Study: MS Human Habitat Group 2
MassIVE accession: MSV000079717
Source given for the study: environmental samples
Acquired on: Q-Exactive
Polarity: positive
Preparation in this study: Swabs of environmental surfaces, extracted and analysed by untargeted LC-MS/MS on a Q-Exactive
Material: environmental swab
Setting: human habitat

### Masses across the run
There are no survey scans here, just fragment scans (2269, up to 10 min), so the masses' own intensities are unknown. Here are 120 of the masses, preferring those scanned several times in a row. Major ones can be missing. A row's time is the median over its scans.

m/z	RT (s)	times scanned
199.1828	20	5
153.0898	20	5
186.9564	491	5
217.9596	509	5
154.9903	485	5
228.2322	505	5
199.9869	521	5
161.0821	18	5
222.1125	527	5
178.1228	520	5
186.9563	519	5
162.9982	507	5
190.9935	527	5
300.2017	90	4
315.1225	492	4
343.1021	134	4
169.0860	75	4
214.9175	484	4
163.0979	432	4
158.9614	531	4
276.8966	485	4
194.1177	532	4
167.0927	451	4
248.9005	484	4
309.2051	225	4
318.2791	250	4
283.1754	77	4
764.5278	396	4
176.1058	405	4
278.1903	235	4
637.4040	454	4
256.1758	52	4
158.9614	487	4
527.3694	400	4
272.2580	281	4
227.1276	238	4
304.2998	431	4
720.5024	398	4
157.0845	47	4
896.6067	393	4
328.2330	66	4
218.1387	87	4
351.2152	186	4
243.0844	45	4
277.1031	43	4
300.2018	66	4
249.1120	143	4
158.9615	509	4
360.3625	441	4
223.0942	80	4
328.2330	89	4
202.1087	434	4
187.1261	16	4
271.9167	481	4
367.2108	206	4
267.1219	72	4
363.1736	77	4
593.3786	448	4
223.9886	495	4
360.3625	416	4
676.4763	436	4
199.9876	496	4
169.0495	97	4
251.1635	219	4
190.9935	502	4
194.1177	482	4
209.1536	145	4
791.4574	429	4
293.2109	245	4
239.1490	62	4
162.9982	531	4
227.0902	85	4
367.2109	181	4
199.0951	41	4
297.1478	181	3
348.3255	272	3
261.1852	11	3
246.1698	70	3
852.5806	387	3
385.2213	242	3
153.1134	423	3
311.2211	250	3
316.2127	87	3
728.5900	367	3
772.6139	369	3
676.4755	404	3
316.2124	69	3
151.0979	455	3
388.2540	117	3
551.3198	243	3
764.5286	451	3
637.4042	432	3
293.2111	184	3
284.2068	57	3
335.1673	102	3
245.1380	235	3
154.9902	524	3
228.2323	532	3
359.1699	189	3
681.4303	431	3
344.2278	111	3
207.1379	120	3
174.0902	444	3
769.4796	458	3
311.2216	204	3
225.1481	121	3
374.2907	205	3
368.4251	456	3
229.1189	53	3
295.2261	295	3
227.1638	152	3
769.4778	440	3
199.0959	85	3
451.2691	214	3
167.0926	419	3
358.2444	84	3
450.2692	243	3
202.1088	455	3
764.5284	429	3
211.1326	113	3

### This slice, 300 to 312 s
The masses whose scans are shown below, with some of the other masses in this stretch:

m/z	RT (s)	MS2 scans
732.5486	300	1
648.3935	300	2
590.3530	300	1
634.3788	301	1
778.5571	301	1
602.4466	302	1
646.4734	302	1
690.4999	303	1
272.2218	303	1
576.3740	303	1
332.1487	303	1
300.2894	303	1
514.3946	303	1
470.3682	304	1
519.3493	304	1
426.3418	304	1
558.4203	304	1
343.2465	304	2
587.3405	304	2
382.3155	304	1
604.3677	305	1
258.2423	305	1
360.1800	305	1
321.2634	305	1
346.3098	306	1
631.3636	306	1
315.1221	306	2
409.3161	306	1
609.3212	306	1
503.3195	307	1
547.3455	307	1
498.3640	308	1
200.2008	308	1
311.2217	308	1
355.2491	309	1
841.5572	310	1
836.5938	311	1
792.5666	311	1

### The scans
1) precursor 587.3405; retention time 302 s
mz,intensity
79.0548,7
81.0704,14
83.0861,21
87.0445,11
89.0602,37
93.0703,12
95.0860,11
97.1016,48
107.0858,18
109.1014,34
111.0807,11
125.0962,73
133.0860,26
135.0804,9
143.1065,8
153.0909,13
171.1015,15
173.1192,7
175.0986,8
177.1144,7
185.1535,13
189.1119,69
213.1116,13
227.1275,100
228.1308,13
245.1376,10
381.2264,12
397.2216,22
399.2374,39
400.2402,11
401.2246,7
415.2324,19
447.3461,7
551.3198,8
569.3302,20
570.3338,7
Tentative composition C30H51O11+.
Annotated peaks:
  m/z 79.0548 C6H7+
  m/z 81.0704 C6H9+
  m/z 83.0861 C6H11+
  m/z 87.0445 C4H7O2+
  m/z 89.0602 C4H9O2+
  m/z 93.0703 C7H9+
  m/z 95.0860 C7H11+
  m/z 97.1016 C7H13+
  m/z 107.0858 C8H11+
  m/z 109.1014 C8H13+
  m/z 111.0807 C7H11O+
  m/z 125.0962 C8H13O+
  m/z 135.0804 C9H11O+
  m/z 143.1065 C8H15O2+
  m/z 153.0909 C9H13O2+
  m/z 171.1015 C9H15O3+
  m/z 185.1535 C11H21O2+
  m/z 189.1119 C9H17O4+
  m/z 213.1116 C11H17O4+
  m/z 227.1275 C12H19O4+
  m/z 245.1376 C12H21O5+
  m/z 381.2264 C21H33O6+
  m/z 397.2216 C21H33O7+
  m/z 399.2374 C21H35O7+
  m/z 415.2324 C21H35O8+
  m/z 447.3461 C28H47O4+
  m/z 551.3198 C30H47O9+ (2 H2O lost)
  m/z 569.3302 C30H49O10+ (H2O lost)

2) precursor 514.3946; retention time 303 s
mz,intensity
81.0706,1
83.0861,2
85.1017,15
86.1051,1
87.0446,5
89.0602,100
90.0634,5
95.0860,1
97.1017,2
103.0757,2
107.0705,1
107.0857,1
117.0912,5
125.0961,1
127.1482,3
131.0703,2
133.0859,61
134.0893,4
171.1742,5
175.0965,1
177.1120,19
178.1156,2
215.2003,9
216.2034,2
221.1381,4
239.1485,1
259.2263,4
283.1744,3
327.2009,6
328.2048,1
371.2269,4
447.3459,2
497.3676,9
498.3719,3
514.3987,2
[M+NH4]+ of C25H52O9; best candidate, uncertain: CCCCCCCCCOCCOCCOCCOCCOCCOCCOCCOCCO. (p = 0.64). Likely class: Organooxygen compounds.
Candidates for C25H52O9 [M+NH4]+, with the chance of each:
  0.64 CCCCCCCCCOCCOCCOCCOCCOCCOCCOCCOCCO
  0.36 none of these
Annotated peaks:
  m/z 85.1017 C6H13+
  m/z 87.0446 C4H7O2+
  m/z 89.0602 C4H9O2+
  m/z 117.0912 C6H13O2+
  m/z 171.1742 C11H23O+
  m/z 177.1120 C8H17O4+
  m/z 215.2003 C13H27O2+
  m/z 221.1381 C10H21O5+
  m/z 259.2263 C15H31O3+
  m/z 327.2009 C14H31O8+
  m/z 371.2269 C16H35O9+
  m/z 497.3676 C25H53O9+ (NH3 lost)
  m/z 514.3987 precursor

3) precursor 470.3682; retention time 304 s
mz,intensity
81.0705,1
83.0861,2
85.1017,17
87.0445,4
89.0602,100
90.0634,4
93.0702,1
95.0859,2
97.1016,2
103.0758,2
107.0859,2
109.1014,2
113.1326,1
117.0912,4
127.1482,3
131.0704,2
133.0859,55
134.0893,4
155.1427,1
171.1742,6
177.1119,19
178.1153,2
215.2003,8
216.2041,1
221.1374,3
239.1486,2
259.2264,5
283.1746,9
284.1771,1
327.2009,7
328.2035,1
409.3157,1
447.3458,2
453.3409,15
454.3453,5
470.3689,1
[M+NH4]+ of C23H48O8; best candidate, uncertain: CCCCCCCCCOCCOCCOCCOCCOCCOCCOCCO. (p = 0.62). Likely class: Organooxygen compounds.
Candidates for C23H48O8 [M+NH4]+, with the chance of each:
  0.62 CCCCCCCCCOCCOCCOCCOCCOCCOCCOCCO
  0.38 none of these
Annotated peaks:
  m/z 85.1017 C6H13+
  m/z 87.0445 C4H7O2+
  m/z 89.0602 C4H9O2+
  m/z 117.0912 C6H13O2+
  m/z 171.1742 C11H23O+
  m/z 177.1119 C8H17O4+
  m/z 215.2003 C13H27O2+
  m/z 283.1746 C12H27O7+
  m/z 327.2009 C14H31O8+
  m/z 453.3409 C23H49O8+ (NH3 lost)
  m/z 470.3689 precursor

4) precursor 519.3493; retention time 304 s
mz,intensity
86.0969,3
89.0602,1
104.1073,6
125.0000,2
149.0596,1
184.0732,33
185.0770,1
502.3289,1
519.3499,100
Appears at about the same time as scan 2, and the two masses fit one molecule, C25H52O9, as [M+NH4]+ there and [M+Na]+ here. From this scan alone: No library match. No confident formula. Low-mass fragments fit 104.1073 C5H14NO+, 86.0969 C5H12N+. Possible markers: 104.1073 (choline).

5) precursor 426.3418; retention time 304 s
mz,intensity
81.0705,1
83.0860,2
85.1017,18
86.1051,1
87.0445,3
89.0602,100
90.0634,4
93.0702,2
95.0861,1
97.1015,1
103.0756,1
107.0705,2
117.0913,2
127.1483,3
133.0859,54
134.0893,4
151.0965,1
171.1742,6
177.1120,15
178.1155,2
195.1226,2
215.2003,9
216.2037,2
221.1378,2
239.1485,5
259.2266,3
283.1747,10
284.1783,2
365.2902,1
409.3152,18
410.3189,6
[M+NH4]+ of C21H44O7; best candidate, uncertain: CCCCCCCCCOCCOCCOCCOCCOCCOCCO. (p = 0.65). Likely class: Organooxygen compounds.
Candidates for C21H44O7 [M+NH4]+, with the chance of each:
  0.65 CCCCCCCCCOCCOCCOCCOCCOCCOCCO
  0.35 none of these
Annotated peaks:
  m/z 85.1017 C6H13+
  m/z 89.0602 C4H9O2+
  m/z 171.1742 C11H23O+
  m/z 177.1120 C8H17O4+
  m/z 215.2003 C13H27O2+
  m/z 239.1485 C10H23O6+
  m/z 283.1747 C12H27O7+
  m/z 409.3152 C21H45O7+ (NH3 lost)

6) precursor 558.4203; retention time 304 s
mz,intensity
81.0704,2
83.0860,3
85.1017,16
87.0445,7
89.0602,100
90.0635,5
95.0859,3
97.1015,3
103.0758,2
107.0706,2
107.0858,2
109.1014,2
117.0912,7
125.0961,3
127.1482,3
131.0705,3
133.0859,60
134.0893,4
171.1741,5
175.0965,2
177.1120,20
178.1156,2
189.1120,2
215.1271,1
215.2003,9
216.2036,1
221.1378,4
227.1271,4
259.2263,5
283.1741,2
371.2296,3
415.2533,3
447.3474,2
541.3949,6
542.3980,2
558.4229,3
[M+NH4]+ of C27H56O10; best candidate, uncertain: CCCCCCCCCOCCOCCOCCOCCOCCOCCOCCOCCOCCO. (p = 0.69). Likely class: Organooxygen compounds.
Candidates for C27H56O10 [M+NH4]+, with the chance of each:
  0.69 CCCCCCCCCOCCOCCOCCOCCOCCOCCOCCOCCOCCO
  0.31 none of these
Annotated peaks:
  m/z 85.1017 C6H13+
  m/z 87.0445 C4H7O2+
  m/z 89.0602 C4H9O2+
  m/z 117.0912 C6H13O2+
  m/z 171.1741 C11H23O+
  m/z 177.1120 C8H17O4+
  m/z 215.2003 C13H27O2+
  m/z 221.1378 C10H21O5+
  m/z 259.2263 C15H31O3+
  m/z 541.3949 C27H57O10+ (NH3 lost)
  m/z 558.4229 precursor

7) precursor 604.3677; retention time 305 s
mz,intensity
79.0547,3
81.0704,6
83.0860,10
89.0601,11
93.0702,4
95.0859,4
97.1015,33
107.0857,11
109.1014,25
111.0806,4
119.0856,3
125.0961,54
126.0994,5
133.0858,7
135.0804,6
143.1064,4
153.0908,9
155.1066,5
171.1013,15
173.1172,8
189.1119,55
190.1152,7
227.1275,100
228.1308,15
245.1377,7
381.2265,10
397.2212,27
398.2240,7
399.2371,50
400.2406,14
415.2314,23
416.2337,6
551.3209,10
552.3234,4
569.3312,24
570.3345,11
Tentative composition C30H54NO11+.
Annotated peaks:
  m/z 81.0704 C6H9+
  m/z 83.0860 C6H11+
  m/z 89.0601 C4H9O2+
  m/z 93.0702 C7H9+
  m/z 95.0859 C7H11+
  m/z 97.1015 C7H13+
  m/z 107.0857 C8H11+
  m/z 109.1014 C8H13+
  m/z 125.0961 C8H13O+
  m/z 135.0804 C9H11O+
  m/z 143.1064 C8H15O2+
  m/z 153.0908 C9H13O2+
  m/z 155.1066 C9H15O2+
  m/z 171.1013 C9H15O3+
  m/z 173.1172 C9H17O3+
  m/z 189.1119 C9H17O4+
  m/z 227.1275 C12H19O4+
  m/z 245.1377 C12H21O5+
  m/z 381.2265 C21H33O6+
  m/z 397.2212 C21H33O7+
  m/z 399.2371 C21H35O7+
  m/z 415.2314 C21H35O8+
  m/z 551.3209 C30H47O9+ (2 H2O + NH3 lost)
  m/z 569.3312 C30H49O10+ (H2O + NH3 lost)

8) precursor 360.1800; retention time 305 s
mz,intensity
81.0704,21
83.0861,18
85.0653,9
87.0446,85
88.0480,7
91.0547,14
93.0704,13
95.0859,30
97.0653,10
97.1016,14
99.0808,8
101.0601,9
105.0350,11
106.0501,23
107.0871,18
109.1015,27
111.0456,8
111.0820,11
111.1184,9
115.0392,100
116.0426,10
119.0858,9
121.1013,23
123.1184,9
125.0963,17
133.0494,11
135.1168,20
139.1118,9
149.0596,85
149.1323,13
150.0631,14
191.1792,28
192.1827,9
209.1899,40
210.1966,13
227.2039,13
Tentative composition C20H26NO5+. (p = 0.63).
Candidates for C20H25NO5 [M+H]+, with the chance of each:
  0.10 CC(C)C12OC1C1OC13C1(C)CCC4=C(COC4=O)C1CC1OC13C2N
  0.04 4-[4-(1-adamantyl)-2-nitrophenoxy]butanoic acid, O=C(O)CCCOc1ccc(C23CC4CC(CC(C4)C2)C3)cc1[N+](=O)[O-]
  0.86 none of these
Annotated peaks:
  m/z 81.0704 C6H9+
  m/z 83.0861 C6H11+
  m/z 85.0653 C5H9O+
  m/z 87.0446 C4H7O2+
  m/z 91.0547 C7H7+
  m/z 93.0704 C7H9+
  m/z 95.0859 C7H11+
  m/z 97.0653 C6H9O+
  m/z 97.1016 C7H13+
  m/z 99.0808 C6H11O+
  m/z 101.0601 C5H9O2+
  m/z 106.0501 C3H8NO3+
  m/z 109.1015 C8H13+
  m/z 115.0392 C5H7O3+
  m/z 119.0858 C9H11+
  m/z 121.1013 C9H13+
  m/z 125.0963 C8H13O+
  m/z 133.0494 C5H9O4+
  m/z 135.1168 C10H15+
  m/z 139.1118 C9H15O+
  m/z 149.0596 C9H9O2+
  m/z 149.1323 C11H17+
  m/z 191.1792 C14H23+

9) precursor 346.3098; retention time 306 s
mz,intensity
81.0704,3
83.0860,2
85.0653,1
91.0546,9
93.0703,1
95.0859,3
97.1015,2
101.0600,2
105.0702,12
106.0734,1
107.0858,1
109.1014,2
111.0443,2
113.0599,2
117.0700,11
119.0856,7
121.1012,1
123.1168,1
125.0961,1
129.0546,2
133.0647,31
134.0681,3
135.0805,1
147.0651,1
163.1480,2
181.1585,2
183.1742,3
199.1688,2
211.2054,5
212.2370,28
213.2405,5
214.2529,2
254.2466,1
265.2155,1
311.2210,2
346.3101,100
C23H40NO+; most likely C23H40NO as [M]+. No structure assigned. (p = 0.71).
Candidates for C23H40NO [M]+, with the chance of each:
  0.18 CCCCCCCCCCCC[N+](C)(C)Cc1ccc(C(C)=O)cc1 (in silico)
  0.82 none of these
Annotated peaks:
  m/z 81.0704 C6H9+
  m/z 83.0860 C6H11+
  m/z 85.0653 C5H9O+
  m/z 91.0546 C7H7+
  m/z 95.0859 C7H11+
  m/z 97.1015 C7H13+
  m/z 105.0702 C8H9+
  m/z 109.1014 C8H13+
  m/z 117.0700 C9H9+
  m/z 119.0856 C9H11+
  m/z 133.0647 C9H9O+
  m/z 135.0805 C9H11O+
  m/z 163.1480 C12H19+
  m/z 181.1585 C12H21O+
  m/z 183.1742 C12H23O+
  m/z 211.2054 C14H27O+
  m/z 212.2370 C14H30N+
  m/z 214.2529 C14H32N+
  m/z 346.3101 precursor

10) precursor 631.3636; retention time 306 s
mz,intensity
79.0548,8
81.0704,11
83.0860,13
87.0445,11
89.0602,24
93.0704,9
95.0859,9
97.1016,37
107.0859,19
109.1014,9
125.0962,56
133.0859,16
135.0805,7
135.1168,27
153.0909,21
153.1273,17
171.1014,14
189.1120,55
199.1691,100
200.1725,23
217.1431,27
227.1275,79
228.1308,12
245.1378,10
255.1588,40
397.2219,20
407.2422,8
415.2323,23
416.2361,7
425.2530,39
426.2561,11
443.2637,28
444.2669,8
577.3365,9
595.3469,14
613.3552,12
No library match. Formula candidates: C30H56NaO12+, score 0.10. Precursor loses H2O to 613.3552. Low-mass fragments fit 135.1168 C10H15+, 109.1014 C8H13+, 107.0859 C8H11+, 97.1016 C7H13+, 95.0859 C7H11+, 93.0704 C7H9+, 89.0602 C4H9O2+, 87.0445 C4H7O2+, 83.0860 C6H11+, 81.0704 C6H9+, 79.0548 C6H7+. Possible markers: 89.0602 (polyethylene glycol unit).

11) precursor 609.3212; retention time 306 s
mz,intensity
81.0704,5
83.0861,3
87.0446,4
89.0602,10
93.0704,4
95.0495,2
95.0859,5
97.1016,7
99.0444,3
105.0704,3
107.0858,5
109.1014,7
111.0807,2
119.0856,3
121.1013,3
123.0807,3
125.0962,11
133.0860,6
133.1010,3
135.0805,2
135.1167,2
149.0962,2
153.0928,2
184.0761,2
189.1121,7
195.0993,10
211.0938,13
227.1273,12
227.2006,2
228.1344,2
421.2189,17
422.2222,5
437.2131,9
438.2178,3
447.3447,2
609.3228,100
Tentative composition C30H50NaO11+.
Annotated peaks:
  m/z 81.0704 C6H9+
  m/z 83.0861 C6H11+
  m/z 87.0446 C4H7O2+
  m/z 89.0602 C4H9O2+
  m/z 93.0704 C7H9+
  m/z 95.0495 C6H7O+
  m/z 95.0859 C7H11+
  m/z 97.1016 C7H13+
  m/z 99.0444 C5H7O2+
  m/z 105.0704 C8H9+
  m/z 107.0858 C8H11+
  m/z 109.1014 C8H13+
  m/z 111.0807 C7H11O+
  m/z 119.0856 C9H11+
  m/z 121.1013 C9H13+
  m/z 123.0807 C8H11O+
  m/z 125.0962 C8H13O+
  m/z 135.0805 C9H11O+
  m/z 135.1167 C10H15+
  m/z 149.0962 C10H13O+
  m/z 189.1121 C9H17O4+
  m/z 195.0993 C9H16NaO3+
  m/z 211.0938 C9H16NaO4+
  m/z 227.1273 C12H19O4+
  m/z 227.2006 C14H27O2+
  m/z 421.2189 C21H34NaO7+
  m/z 437.2131 C21H34NaO8+
  m/z 447.3447 C26H48NaO4+
  m/z 609.3228 precursor

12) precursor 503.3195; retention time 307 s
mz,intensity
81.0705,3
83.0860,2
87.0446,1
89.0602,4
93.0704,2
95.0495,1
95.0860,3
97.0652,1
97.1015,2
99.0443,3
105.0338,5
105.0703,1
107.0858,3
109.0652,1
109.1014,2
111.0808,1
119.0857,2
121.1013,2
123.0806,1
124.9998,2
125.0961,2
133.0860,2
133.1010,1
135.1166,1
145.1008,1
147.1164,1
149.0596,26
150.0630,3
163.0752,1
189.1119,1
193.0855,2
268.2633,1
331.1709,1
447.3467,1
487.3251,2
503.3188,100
[M+Na]+ of C24H48O9; best candidate, uncertain: CCCCCCCCCC(=O)OCCOCCOCCOCCOCCOCCOCCO. Another ion of the same compound would help confirm this. (p = 0.66).
Annotated peaks:
  m/z 81.0705 C6H9+
  m/z 83.0860 C6H11+
  m/z 87.0446 C4H7O2+
  m/z 89.0602 C4H9O2+
  m/z 93.0704 C7H9+
  m/z 95.0495 C6H7O+
  m/z 95.0860 C7H11+
  m/z 97.0652 C6H9O+
  m/z 97.1015 C7H13+
  m/z 99.0443 C5H7O2+
  m/z 105.0338 C7H5O+
  m/z 107.0858 C8H11+
  m/z 109.0652 C7H9O+
  m/z 109.1014 C8H13+
  m/z 111.0808 C7H11O+
  m/z 119.0857 C9H11+
  m/z 121.1013 C9H13+
  m/z 123.0806 C8H11O+
  m/z 125.0961 C8H13O+
  m/z 135.1166 C10H15+
  m/z 147.1164 C11H15+
  m/z 149.0596 C9H9O2+
  m/z 163.0752 C10H11O2+
  m/z 193.0855 C11H13O3+
  m/z 503.3188 precursor

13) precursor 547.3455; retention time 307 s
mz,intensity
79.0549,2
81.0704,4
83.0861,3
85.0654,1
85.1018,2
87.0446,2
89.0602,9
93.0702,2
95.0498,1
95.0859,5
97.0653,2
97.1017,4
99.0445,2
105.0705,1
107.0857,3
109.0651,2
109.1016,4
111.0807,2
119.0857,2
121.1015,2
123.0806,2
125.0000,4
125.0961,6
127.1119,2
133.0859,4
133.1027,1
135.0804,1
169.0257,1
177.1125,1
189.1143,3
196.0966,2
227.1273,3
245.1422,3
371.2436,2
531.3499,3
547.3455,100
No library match. No confident formula. Low-mass fragments fit 127.1119 C8H15O+, 123.0806 C8H11O+, 121.1015 C9H13+, 119.0857 C9H11+, 111.0807 C7H11O+, 109.1016 C8H13+, 109.0651 C7H9O+, 107.0857 C8H11+, 105.0705 C8H9+, 99.0445 C5H7O2+, 97.1017 C7H13+, 97.0653 C6H9O+, 95.0859 C7H11+, 95.0498 C6H7O+, 93.0702 C7H9+, 89.0602 C4H9O2+, 87.0446 C4H7O2+, 85.1018 C6H13+, 85.0654 C5H9O+, 83.0861 C6H11+, 81.0704 C6H9+, 79.0549 C6H7+. Possible markers: 89.0602 (polyethylene glycol unit).

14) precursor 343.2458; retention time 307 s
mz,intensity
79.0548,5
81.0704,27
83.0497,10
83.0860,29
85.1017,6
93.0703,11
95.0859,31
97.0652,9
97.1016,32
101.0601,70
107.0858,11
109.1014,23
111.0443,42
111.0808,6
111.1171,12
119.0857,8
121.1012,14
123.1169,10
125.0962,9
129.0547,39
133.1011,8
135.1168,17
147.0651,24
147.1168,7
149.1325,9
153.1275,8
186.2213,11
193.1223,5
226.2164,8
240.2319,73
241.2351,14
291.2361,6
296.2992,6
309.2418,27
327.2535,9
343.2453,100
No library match. No confident formula. Low-mass fragments fit 149.1325 C11H17+, 147.1168 C11H15+, 135.1168 C10H15+, 125.0962 C8H13O+, 123.1169 C9H15+, 121.1012 C9H13+, 119.0857 C9H11+, 111.1171 C8H15+, 111.0808 C7H11O+, 111.0443 C6H7O2+, 109.1014 C8H13+, 107.0858 C8H11+, 101.0601 C5H9O2+, 97.1016 C7H13+, 97.0652 C6H9O+, 95.0859 C7H11+, 93.0703 C7H9+, 85.1017 C6H13+, 83.0860 C6H11+, 83.0497 C5H7O+, 81.0704 C6H9+, 79.0548 C6H7+.

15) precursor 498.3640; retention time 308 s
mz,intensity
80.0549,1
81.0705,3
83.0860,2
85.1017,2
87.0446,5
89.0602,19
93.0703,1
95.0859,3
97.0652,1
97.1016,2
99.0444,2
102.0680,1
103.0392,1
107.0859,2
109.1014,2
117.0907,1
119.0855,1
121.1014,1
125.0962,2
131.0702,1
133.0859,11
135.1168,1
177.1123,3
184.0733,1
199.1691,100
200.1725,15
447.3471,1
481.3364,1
Comes out with scan 12, and together they fit one molecule, C24H48O9, as [M+Na]+ there and [M+NH4]+ here. [M+NH4]+ of C24H48O9, probably CCCCCCCCCC(=O)OCCOCCOCCOCCOCCOCCOCCO. (p = 0.71). Likely class: Fatty Acyls.
Candidates for C24H48O9 [M+NH4]+, with the chance of each:
  0.71 CCCCCCCCCC(=O)OCCOCCOCCOCCOCCOCCOCCO
  0.29 none of these
Annotated peaks:
  m/z 87.0446 C4H7O2+
  m/z 89.0602 C4H9O2+
  m/z 199.1691 C12H23O2+

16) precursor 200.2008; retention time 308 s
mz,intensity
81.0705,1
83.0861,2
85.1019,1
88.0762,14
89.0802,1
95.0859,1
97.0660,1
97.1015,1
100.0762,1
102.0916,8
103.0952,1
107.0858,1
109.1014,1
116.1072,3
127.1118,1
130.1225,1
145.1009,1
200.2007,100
Likely Dodecanamide, CCCCCCCCCCCC(N)=O or a close isomer (C12H25NO, [M+H]+). (p = 0.74).
Annotated peaks:
  m/z 81.0705 C6H9+
  m/z 83.0861 C6H11+
  m/z 85.1019 C6H13+
  m/z 88.0762 C4H10NO+
  m/z 95.0859 C7H11+
  m/z 97.1015 C7H13+
  m/z 100.0762 C5H10NO+
  m/z 102.0916 C5H12NO+ (C7H14 lost)
  m/z 107.0858 C8H11+
  m/z 109.1014 C8H13+
  m/z 116.1072 C6H14NO+ (C6H12 lost)
  m/z 127.1118 C8H15O+ (C4H11N lost)
  m/z 130.1225 C7H16NO+ (C5H10 lost)
  m/z 200.2007 precursor

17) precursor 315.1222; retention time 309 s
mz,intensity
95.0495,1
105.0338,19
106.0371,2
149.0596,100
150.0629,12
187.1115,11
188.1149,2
Likely Diethylene glycol dibenzoate, O=C(OCCOCCOC(=O)c1ccccc1)c1ccccc1 or a close isomer (C18H18O5, [M+H]+). (p = 0.89).
Candidates for C18H18O5 [M+H]+, with the chance of each:
  0.42 Diethylene glycol dibenzoate, O=C(OCCOCCOC(=O)c1ccccc1)c1ccccc1
  0.58 none of these
Annotated peaks:
  m/z 105.0338 C7H5O+
  m/z 149.0596 C9H9O2+
  m/z 187.1115 C13H15O+

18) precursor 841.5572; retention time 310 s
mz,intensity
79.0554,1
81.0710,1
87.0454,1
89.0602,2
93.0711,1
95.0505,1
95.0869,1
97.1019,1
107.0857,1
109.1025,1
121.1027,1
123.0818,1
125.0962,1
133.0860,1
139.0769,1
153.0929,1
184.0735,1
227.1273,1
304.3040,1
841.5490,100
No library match. No confident formula. Low-mass fragments fit 125.0962 C8H13O+, 107.0857 C8H11+, 97.1019 C7H13+, 89.0602 C4H9O2+. Possible markers: 89.0602 (polyethylene glycol unit).

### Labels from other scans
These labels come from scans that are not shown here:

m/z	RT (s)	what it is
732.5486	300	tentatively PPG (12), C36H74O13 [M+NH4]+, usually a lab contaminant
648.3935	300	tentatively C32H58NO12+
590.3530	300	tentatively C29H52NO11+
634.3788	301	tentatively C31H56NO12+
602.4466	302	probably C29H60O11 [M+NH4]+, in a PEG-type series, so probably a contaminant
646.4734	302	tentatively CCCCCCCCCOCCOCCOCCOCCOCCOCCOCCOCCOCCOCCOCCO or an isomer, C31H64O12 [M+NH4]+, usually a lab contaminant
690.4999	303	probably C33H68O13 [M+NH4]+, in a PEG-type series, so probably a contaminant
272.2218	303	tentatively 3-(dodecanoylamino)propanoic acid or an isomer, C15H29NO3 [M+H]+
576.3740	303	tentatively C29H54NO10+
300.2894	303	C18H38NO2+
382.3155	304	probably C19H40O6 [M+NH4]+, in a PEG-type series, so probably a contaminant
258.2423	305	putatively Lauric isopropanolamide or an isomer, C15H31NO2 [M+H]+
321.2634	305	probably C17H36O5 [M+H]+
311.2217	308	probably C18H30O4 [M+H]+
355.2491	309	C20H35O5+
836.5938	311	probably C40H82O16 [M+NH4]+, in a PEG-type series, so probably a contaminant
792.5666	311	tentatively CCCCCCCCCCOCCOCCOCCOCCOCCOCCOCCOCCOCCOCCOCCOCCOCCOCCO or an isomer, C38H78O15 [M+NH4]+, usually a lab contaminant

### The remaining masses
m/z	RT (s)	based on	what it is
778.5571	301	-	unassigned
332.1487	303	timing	probably [M+NH4]+ of the molecule that gives 315.1221 (likely Diethylene glycol dibenzoate or an isomer), usually a lab contaminant
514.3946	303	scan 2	tentatively CCCCCCCCCOCCOCCOCCOCCOCCOCCOCCOCCO, C25H52O9 [M+NH4]+, usually a lab contaminant
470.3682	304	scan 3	tentatively CCCCCCCCCOCCOCCOCCOCCOCCOCCOCCO, C23H48O8 [M+NH4]+, usually a lab contaminant
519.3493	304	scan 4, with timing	probably [M+Na]+ of the molecule that gives 514.3946 (tentatively CCCCCCCCCOCCOCCOCCOCCOCCOCCOCCOCCO), usually a lab contaminant
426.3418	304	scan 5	tentatively CCCCCCCCCOCCOCCOCCOCCOCCOCCO, C21H44O7 [M+NH4]+, usually a lab contaminant
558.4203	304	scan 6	tentatively CCCCCCCCCOCCOCCOCCOCCOCCOCCOCCOCCOCCO, C27H56O10 [M+NH4]+, usually a lab contaminant
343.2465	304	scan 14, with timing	probably [M+Na]+ of the molecule that gives 321.2634 (C17H36O5)
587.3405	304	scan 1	tentatively C30H51O11+
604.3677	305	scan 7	tentatively C30H54NO11+
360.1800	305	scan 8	tentatively C20H26NO5+
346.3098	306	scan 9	probably C23H40NO [M]+
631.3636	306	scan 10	unassigned
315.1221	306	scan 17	likely Diethylene glycol dibenzoate or an isomer, C18H18O5 [M+H]+, usually a lab contaminant
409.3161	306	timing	probably [M+H]+ of the molecule that gives 426.3418 (tentatively CCCCCCCCCOCCOCCOCCOCCOCCOCCO), usually a lab contaminant
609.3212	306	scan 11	tentatively C30H50NaO11+
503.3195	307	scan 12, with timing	probably [M+Na]+ of the molecule that gives 498.3640 (likely CCCCCCCCCC(=O)OCCOCCOCCOCCOCCOCCOCCO), usually a lab contaminant
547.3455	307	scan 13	unassigned
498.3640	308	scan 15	likely CCCCCCCCCC(=O)OCCOCCOCCOCCOCCOCCOCCO, C24H48O9 [M+NH4]+, usually a lab contaminant
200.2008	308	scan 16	likely Dodecanamide or an isomer, C12H25NO [M+H]+, usually a lab contaminant
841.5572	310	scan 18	unassigned

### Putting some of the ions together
- At 303 s, 2 masses probably come from one molecule, tentatively CCCCCCCCCOCCOCCOCCOCCOCCOCCOCCOCCO (C25H52O9), usually a lab contaminant: 514.3946 [M+NH4]+ and 519.3493 [M+Na]+.
- At 304 s, 2 masses probably come from one molecule, tentatively CCCCCCCCCOCCOCCOCCOCCOCCOCCO (C21H44O7), usually a lab contaminant: 426.3418 [M+NH4]+ and 409.3161 [M+H]+.
- At 305 s, 2 masses probably come from one molecule, C17H36O5: 321.2634 [M+H]+ and 343.2465 [M+Na]+.
- At 306 s, 2 masses probably come from one molecule, likely Diethylene glycol dibenzoate or an isomer (C18H18O5), usually a lab contaminant: 315.1221 [M+H]+ and 332.1487 [M+NH4]+.
- At 308 s, 2 masses probably come from one molecule, likely CCCCCCCCCC(=O)OCCOCCOCCOCCOCCOCCOCCO (C24H48O9), usually a lab contaminant: 498.3640 [M+NH4]+ and 503.3195 [M+Na]+.